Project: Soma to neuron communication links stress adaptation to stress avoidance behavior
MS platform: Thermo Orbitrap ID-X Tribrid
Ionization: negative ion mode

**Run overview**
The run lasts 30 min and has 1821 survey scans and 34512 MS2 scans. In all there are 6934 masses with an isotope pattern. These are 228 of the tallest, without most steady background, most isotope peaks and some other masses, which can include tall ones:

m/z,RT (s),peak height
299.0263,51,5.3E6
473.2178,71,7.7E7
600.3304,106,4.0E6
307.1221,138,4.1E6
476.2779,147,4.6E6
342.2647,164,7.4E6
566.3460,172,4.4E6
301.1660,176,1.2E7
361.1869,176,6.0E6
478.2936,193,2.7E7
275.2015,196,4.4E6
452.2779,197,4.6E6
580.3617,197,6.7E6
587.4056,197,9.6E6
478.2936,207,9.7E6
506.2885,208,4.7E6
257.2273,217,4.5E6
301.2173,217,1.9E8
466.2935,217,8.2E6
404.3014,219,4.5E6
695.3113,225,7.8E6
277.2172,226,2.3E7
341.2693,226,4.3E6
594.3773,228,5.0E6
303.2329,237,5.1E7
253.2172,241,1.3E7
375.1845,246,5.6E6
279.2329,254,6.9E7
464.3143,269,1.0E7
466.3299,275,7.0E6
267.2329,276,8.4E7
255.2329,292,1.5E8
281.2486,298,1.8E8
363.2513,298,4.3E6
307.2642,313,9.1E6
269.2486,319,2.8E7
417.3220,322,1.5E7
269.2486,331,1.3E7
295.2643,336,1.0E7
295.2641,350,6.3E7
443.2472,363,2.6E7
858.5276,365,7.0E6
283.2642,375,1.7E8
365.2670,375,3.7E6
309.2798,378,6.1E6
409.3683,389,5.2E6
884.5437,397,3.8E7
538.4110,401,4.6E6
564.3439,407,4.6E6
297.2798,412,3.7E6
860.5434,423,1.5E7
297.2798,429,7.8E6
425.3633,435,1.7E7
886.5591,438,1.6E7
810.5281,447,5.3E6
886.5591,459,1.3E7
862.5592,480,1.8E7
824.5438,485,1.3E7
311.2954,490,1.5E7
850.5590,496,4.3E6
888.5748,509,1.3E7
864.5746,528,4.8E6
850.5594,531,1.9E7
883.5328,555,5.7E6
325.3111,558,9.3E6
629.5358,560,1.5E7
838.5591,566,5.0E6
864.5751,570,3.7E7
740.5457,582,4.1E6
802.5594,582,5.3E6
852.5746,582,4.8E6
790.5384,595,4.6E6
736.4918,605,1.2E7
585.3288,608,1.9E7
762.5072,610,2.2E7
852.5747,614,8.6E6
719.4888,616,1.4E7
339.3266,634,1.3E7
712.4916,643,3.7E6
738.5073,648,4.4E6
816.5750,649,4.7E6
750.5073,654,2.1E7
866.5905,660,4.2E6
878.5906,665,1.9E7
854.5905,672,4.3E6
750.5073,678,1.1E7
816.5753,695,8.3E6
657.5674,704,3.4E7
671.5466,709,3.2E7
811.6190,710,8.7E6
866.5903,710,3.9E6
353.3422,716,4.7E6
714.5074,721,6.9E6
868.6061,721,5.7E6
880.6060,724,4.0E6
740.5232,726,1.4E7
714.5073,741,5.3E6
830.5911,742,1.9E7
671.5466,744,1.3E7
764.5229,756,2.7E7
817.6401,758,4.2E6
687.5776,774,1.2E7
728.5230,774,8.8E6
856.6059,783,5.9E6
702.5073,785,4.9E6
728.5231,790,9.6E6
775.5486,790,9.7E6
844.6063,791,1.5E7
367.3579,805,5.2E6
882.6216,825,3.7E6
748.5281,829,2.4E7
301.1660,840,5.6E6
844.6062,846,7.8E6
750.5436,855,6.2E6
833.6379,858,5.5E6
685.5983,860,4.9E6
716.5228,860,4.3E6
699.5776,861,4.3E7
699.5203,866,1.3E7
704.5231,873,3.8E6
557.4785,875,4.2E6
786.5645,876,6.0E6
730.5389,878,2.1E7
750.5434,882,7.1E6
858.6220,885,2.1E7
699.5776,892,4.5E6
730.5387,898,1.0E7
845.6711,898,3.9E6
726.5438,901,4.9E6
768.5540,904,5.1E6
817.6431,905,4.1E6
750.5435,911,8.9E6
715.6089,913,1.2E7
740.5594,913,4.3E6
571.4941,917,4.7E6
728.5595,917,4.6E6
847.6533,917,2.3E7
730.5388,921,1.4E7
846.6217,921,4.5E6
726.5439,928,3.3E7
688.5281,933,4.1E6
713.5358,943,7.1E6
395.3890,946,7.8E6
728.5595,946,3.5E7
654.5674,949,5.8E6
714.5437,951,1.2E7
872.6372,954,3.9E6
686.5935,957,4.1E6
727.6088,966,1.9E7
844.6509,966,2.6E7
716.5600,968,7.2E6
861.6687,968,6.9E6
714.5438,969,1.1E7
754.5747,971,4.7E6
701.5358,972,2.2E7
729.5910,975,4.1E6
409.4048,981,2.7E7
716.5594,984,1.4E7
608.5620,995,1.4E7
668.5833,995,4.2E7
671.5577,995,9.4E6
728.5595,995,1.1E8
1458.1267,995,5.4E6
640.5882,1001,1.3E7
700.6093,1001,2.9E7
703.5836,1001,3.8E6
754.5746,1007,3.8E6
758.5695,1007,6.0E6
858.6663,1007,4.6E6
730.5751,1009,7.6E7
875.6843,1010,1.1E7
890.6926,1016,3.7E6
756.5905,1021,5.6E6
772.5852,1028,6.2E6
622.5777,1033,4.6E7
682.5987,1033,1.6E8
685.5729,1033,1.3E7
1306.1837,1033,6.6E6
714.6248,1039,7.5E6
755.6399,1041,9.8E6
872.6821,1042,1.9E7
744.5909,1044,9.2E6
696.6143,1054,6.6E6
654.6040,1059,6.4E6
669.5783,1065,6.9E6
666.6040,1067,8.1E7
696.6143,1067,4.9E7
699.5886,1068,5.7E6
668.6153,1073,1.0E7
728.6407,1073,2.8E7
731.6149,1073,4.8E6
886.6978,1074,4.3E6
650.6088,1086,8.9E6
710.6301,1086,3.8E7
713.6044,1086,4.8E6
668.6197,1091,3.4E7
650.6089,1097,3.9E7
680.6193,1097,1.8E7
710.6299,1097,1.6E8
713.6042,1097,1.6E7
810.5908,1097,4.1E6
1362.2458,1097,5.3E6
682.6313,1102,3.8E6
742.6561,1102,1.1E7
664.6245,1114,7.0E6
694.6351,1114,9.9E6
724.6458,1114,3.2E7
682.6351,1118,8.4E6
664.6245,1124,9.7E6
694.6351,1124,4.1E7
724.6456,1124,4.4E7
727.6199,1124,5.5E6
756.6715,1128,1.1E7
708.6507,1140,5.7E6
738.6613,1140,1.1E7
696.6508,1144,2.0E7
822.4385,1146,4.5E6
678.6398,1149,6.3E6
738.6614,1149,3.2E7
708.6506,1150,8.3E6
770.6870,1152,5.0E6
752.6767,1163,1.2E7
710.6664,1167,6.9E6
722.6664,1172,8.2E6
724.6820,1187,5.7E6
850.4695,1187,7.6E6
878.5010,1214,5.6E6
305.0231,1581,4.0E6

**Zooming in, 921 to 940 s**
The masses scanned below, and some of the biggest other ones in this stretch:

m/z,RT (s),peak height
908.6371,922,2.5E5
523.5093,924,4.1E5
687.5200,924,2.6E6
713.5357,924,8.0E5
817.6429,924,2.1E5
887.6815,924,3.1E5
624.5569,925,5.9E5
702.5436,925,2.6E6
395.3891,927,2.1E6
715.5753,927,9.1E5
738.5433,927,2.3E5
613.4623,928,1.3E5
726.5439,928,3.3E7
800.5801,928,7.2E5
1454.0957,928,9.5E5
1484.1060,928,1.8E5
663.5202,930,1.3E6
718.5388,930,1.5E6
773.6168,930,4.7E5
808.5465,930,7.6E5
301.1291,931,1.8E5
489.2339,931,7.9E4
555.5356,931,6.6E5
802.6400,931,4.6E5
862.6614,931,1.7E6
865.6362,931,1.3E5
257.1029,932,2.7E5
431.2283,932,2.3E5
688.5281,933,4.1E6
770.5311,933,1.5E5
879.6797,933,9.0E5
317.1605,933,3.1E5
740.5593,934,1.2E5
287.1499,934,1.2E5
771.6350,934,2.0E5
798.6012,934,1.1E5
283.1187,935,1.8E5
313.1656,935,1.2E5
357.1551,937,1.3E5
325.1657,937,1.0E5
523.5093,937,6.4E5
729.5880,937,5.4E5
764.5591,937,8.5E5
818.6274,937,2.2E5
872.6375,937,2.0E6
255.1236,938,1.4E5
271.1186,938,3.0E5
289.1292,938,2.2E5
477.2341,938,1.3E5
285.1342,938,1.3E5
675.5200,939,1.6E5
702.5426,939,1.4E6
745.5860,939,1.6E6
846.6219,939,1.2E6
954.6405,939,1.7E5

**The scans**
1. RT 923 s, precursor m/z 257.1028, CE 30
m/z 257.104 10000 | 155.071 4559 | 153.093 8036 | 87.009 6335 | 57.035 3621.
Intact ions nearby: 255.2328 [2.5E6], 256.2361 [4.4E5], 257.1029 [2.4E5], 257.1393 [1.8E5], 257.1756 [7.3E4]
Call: Composition C12H17O6-; not identified further.
Peak formulas, by exact mass: 57.035 C3H5O-; 87.009 C3H3O3- (C9H14O3 lost); 153.093 C9H13O2- (C3H4O4 lost); 155.071 C8H11O3- (C4H6O3 lost); 257.104 C12H17O6- precursor

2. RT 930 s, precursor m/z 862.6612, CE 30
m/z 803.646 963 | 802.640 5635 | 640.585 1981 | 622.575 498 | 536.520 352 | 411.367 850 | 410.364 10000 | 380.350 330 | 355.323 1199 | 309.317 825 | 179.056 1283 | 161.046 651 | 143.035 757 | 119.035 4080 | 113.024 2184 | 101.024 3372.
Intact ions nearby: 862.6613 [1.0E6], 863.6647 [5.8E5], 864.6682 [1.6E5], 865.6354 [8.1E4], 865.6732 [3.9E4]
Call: Likely formula C45H89NO10 ([M+CH3COO]-, ion C47H92NO12-).
Peak formulas, by exact mass: 101.024 C4H5O3-; 113.024 C5H5O3-; 119.035 C4H7O4-; 143.035 C6H7O4-; 161.046 C6H9O5-; 179.056 C6H11O6-; 309.317 C21H41O-; 410.364 C25H48NO3-; 802.640 C45H88NO10- (C2H4O2 lost)

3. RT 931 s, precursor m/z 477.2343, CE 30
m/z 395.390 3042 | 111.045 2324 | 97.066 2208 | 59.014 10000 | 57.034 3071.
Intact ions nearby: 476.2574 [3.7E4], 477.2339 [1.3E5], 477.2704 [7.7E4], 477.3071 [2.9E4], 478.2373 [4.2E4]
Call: Composition C22H37O11-; not identified further. A better scan would help confirm this.
Peak formulas, by exact mass: 57.034 C3H5O-; 59.014 C2H3O2-; 97.066 C6H9O-; 111.045 C6H7O2-

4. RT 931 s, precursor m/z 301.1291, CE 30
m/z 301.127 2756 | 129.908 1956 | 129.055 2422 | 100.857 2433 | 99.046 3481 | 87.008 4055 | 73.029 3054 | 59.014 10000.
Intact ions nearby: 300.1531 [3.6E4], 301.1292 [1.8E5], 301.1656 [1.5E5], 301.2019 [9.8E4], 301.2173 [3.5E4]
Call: Tentative composition C14H21O7-. The spectrum may be mixed.
Peak formulas, by exact mass: 59.014 C2H3O2-; 73.029 C3H5O2-; 87.008 C3H3O3-; 99.046 C5H7O2-; 129.055 C6H9O3- (C8H12O4 lost); 301.127 C14H21O7- precursor

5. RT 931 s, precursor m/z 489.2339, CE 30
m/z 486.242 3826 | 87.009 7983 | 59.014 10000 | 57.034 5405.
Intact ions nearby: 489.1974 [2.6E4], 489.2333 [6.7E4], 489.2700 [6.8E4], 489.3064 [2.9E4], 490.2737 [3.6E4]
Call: Tentative composition C23H37O11-. The spectrum may be mixed.
Peak formulas, by exact mass: 57.034 C3H5O-; 59.014 C2H3O2-; 87.009 C3H3O3-

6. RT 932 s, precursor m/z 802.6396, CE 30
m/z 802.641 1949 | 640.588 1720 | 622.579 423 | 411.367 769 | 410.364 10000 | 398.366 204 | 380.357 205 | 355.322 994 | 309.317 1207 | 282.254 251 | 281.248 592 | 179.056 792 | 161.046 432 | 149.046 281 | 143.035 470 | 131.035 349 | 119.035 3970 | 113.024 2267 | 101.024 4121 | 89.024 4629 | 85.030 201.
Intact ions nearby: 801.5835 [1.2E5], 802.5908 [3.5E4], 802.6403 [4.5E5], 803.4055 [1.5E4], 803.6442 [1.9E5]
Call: Comes out with scan 2, and together they fit one molecule, C45H89NO10, as [M+CH3COO]- there and [M-H]- here. Lipid HexCer 39:0;O4 (C45H89NO10, [M-H]-); chains and positions are not fixed.
Peak formulas, by exact mass: 89.024 C3H5O3-; 101.024 C4H5O3-; 113.024 C5H5O3-; 119.035 C4H7O4-; 143.035 C6H7O4-; 161.046 C6H9O5-; 179.056 C6H11O6-; 281.248 C18H33O2-; 309.317 C21H41O-; 355.322 C22H43O3-; 410.364 C25H48NO3-; 622.579 C39H76NO4- (C6H12O6 lost); 640.588 C39H78NO5- (C6H10O5 lost); 802.641 C45H88NO10- precursor

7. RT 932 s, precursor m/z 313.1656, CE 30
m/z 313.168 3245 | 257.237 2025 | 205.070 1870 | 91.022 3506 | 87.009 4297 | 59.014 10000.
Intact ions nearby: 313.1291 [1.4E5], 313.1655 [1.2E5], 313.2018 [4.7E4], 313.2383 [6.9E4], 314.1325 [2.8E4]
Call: Tentative composition C16H25O6-. The spectrum may be mixed.
Peak formulas, by exact mass: 59.014 C2H3O2-; 87.009 C3H3O3-; 313.168 C16H25O6- precursor

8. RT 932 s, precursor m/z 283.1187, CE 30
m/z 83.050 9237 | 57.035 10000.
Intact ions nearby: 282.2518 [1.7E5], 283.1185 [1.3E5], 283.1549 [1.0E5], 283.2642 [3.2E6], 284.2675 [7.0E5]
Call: Tentative composition C14H19O6-. The spectrum may be mixed.
Peak formulas, by exact mass: 57.035 C3H5O-; 83.050 C5H7O-

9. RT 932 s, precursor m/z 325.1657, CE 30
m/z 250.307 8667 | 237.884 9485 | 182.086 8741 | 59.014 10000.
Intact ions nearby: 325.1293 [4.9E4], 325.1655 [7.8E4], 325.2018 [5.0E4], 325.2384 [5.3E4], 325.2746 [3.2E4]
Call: Tentative composition C17H25O6-. This ion alone may not settle the call. The spectrum may be mixed.

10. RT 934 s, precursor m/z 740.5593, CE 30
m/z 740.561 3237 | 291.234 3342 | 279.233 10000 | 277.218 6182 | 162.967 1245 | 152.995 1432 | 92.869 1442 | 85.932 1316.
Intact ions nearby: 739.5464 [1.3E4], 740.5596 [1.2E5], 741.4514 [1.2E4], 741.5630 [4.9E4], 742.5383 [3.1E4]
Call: Likely the lipid PC O-34:3 (C42H80NO7P, [M-H]-).
Peak formulas, by exact mass: 152.995 C3H6O5P-; 162.967 C3H2NO5P-•; 277.218 C18H29O2-; 279.233 C18H31O2-; 291.234 C19H31O2-; 740.561 C42H79NO7P- precursor

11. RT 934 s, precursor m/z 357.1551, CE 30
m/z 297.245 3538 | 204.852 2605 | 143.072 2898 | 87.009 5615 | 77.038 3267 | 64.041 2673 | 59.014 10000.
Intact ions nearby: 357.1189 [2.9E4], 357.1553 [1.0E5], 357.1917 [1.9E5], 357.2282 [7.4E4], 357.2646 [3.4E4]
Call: Composition C17H25O8-; not identified further. A better scan would help confirm this. The spectrum may be mixed.
Peak formulas, by exact mass: 59.014 C2H3O2-; 87.009 C3H3O3-; 143.072 C7H11O3-

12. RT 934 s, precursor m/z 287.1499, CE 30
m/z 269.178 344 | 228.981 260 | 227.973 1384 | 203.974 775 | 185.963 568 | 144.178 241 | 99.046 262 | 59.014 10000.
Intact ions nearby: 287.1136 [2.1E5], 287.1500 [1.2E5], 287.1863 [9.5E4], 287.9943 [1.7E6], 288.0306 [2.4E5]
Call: Tentative composition C14H23O6-. The spectrum may be mixed.
Peak formulas, by exact mass: 59.014 C2H3O2-

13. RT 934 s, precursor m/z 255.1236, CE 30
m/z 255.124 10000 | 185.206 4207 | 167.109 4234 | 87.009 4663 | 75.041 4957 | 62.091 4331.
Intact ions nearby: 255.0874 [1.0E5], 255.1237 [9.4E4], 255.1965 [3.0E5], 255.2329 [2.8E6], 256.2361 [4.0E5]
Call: Composition C13H19O5-; not identified further. A better scan would help confirm this. The spectrum may be mixed.

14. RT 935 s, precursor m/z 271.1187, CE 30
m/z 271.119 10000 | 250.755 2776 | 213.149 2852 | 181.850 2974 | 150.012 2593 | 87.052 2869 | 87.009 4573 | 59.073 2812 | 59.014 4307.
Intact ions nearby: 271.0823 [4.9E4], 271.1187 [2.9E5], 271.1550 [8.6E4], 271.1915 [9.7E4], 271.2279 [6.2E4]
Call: Composition C13H19O6-; not identified further. A better scan would help confirm this. The spectrum may be mixed.

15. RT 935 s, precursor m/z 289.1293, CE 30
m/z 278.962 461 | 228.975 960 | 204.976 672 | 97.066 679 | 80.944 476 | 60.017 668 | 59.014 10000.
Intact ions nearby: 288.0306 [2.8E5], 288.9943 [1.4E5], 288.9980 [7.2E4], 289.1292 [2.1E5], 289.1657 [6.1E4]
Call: Composition C13H21O7-; not identified further. A better scan would help confirm this. The spectrum may be mixed.
Peak formulas, by exact mass: 59.014 C2H3O2-; 97.066 C6H9O- (C7H12O6 lost)

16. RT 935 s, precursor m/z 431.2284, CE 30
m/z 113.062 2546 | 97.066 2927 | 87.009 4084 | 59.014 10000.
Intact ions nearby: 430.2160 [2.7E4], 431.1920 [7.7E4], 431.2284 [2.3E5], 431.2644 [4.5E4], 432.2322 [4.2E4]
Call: Composition C21H35O9-; not identified further. A better scan would help confirm this.
Peak formulas, by exact mass: 59.014 C2H3O2-; 87.009 C3H3O3-; 97.066 C6H9O-; 113.062 C6H9O2-

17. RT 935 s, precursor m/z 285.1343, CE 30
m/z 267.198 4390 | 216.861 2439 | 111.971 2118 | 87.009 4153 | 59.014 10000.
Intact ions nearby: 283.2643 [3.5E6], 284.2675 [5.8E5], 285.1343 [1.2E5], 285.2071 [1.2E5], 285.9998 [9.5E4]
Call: Tentative composition C14H21O6-. The spectrum may be mixed.
Peak formulas, by exact mass: 59.014 C2H3O2-; 87.009 C3H3O3- (C11H18O3 lost)

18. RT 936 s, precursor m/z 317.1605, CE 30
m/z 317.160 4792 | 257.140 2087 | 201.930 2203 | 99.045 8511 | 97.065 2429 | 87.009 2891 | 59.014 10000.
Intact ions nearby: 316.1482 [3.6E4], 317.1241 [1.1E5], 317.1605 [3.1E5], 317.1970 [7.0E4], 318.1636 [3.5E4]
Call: Tentative composition C15H25O7-.
Peak formulas, by exact mass: 59.014 C2H3O2-; 87.009 C3H3O3-; 97.065 C6H9O-; 99.045 C5H7O2-; 257.140 C13H21O5- (C2H4O2 lost); 317.160 C15H25O7- precursor

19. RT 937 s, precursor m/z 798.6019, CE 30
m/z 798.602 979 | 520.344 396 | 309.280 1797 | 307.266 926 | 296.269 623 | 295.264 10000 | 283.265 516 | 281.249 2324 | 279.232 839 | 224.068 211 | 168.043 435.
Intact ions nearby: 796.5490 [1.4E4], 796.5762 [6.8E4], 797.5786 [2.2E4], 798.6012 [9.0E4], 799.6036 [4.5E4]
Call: Likely formula C45H86NO8P ([M-H]-, ion C45H85NO8P-). Likely class: Glycerophospholipids.
Peak formulas, by exact mass: 168.043 C4H11NO4P-; 279.232 C18H31O2-; 281.249 C18H33O2-; 283.265 C18H35O2-; 295.264 C19H35O2-; 309.280 C20H37O2-; 798.602 C45H85NO8P- precursor

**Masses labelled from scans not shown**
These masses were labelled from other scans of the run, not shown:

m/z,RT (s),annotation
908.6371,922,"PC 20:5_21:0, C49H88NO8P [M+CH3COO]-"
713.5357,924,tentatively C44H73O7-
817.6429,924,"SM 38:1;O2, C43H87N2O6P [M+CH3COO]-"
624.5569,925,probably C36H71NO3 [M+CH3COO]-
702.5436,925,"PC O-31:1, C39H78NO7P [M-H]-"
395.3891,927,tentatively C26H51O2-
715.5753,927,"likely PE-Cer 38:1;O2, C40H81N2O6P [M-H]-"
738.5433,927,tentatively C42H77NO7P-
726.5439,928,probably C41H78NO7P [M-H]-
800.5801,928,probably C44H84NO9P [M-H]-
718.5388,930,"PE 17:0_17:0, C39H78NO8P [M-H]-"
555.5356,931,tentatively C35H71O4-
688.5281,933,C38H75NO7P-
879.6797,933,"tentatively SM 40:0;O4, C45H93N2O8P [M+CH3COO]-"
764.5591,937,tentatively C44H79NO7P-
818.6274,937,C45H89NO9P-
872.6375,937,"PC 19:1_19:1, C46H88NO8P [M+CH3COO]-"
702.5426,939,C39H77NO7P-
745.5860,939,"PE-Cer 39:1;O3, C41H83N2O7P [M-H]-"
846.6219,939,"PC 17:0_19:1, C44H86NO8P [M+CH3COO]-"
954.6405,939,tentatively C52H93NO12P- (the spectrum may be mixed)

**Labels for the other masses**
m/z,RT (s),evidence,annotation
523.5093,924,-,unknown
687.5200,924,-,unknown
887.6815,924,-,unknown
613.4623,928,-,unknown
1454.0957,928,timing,probably [2M-H]- of the molecule that gives 726.5439 (C41H78NO7P)
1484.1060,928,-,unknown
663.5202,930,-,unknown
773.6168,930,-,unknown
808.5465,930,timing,probably [M-H+CH3COONa]- of the molecule that gives 726.5439 (C41H78NO7P)
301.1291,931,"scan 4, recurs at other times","tentatively C14H21O7- (the spectrum may be mixed) (perhaps background, or a peak's tail)"
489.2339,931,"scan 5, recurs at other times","tentatively C23H37O11- (the spectrum may be mixed) (perhaps background, or a peak's tail)"
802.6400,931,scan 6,"HexCer 39:0;O4, C45H89NO10 [M-H]-"
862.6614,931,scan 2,probably C45H89NO10 [M+CH3COO]-
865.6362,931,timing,probably [M+NO3]- of the molecule that gives 802.6400 (HexCer 39:0;O4)
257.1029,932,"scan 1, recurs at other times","C12H17O6- (perhaps background, or a peak's tail)"
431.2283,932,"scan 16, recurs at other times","probably C21H35O9- (perhaps background, or a peak's tail)"
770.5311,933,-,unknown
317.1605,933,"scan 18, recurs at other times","tentatively C15H25O7- (perhaps background, or a peak's tail)"
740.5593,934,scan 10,"likely PC O-34:3, C42H80NO7P [M-H]-"
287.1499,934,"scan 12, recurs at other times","tentatively C14H23O6- (the spectrum may be mixed) (perhaps background, or a peak's tail)"
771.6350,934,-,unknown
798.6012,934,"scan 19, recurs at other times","probably C45H86NO8P [M-H]- (perhaps background, or a peak's tail)"
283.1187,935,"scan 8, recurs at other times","tentatively C14H19O6- (the spectrum may be mixed) (perhaps background, or a peak's tail)"
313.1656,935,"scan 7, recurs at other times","tentatively C16H25O6- (the spectrum may be mixed) (perhaps background, or a peak's tail)"
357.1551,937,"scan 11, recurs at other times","probably C17H25O8- (the spectrum may be mixed) (perhaps background, or a peak's tail)"
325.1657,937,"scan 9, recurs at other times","tentatively C17H25O6- (the spectrum may be mixed) (perhaps background, or a peak's tail)"
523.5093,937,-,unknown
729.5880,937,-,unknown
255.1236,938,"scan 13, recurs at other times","probably C13H19O5- (the spectrum may be mixed) (perhaps background, or a peak's tail)"
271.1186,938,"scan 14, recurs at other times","probably C13H19O6- (the spectrum may be mixed) (perhaps background, or a peak's tail)"
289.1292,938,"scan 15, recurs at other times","probably C13H21O7- (the spectrum may be mixed) (perhaps background, or a peak's tail)"
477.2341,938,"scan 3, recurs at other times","probably C22H37O11- (perhaps background, or a peak's tail)"
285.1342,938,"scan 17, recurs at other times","tentatively C14H21O6- (the spectrum may be mixed) (perhaps background, or a peak's tail)"
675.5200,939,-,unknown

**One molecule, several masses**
- At 928 s, 3 masses probably come from one molecule, C41H78NO7P: 726.5439 [M-H]-, 808.5465 [M-H+CH3COONa]- and 1454.0957 [2M-H]-.
- At 931 s, 2 masses probably come from one molecule, HexCer 39:0;O4 (C45H89NO10): 802.6400 [M-H]- and 865.6362 [M+NO3]-.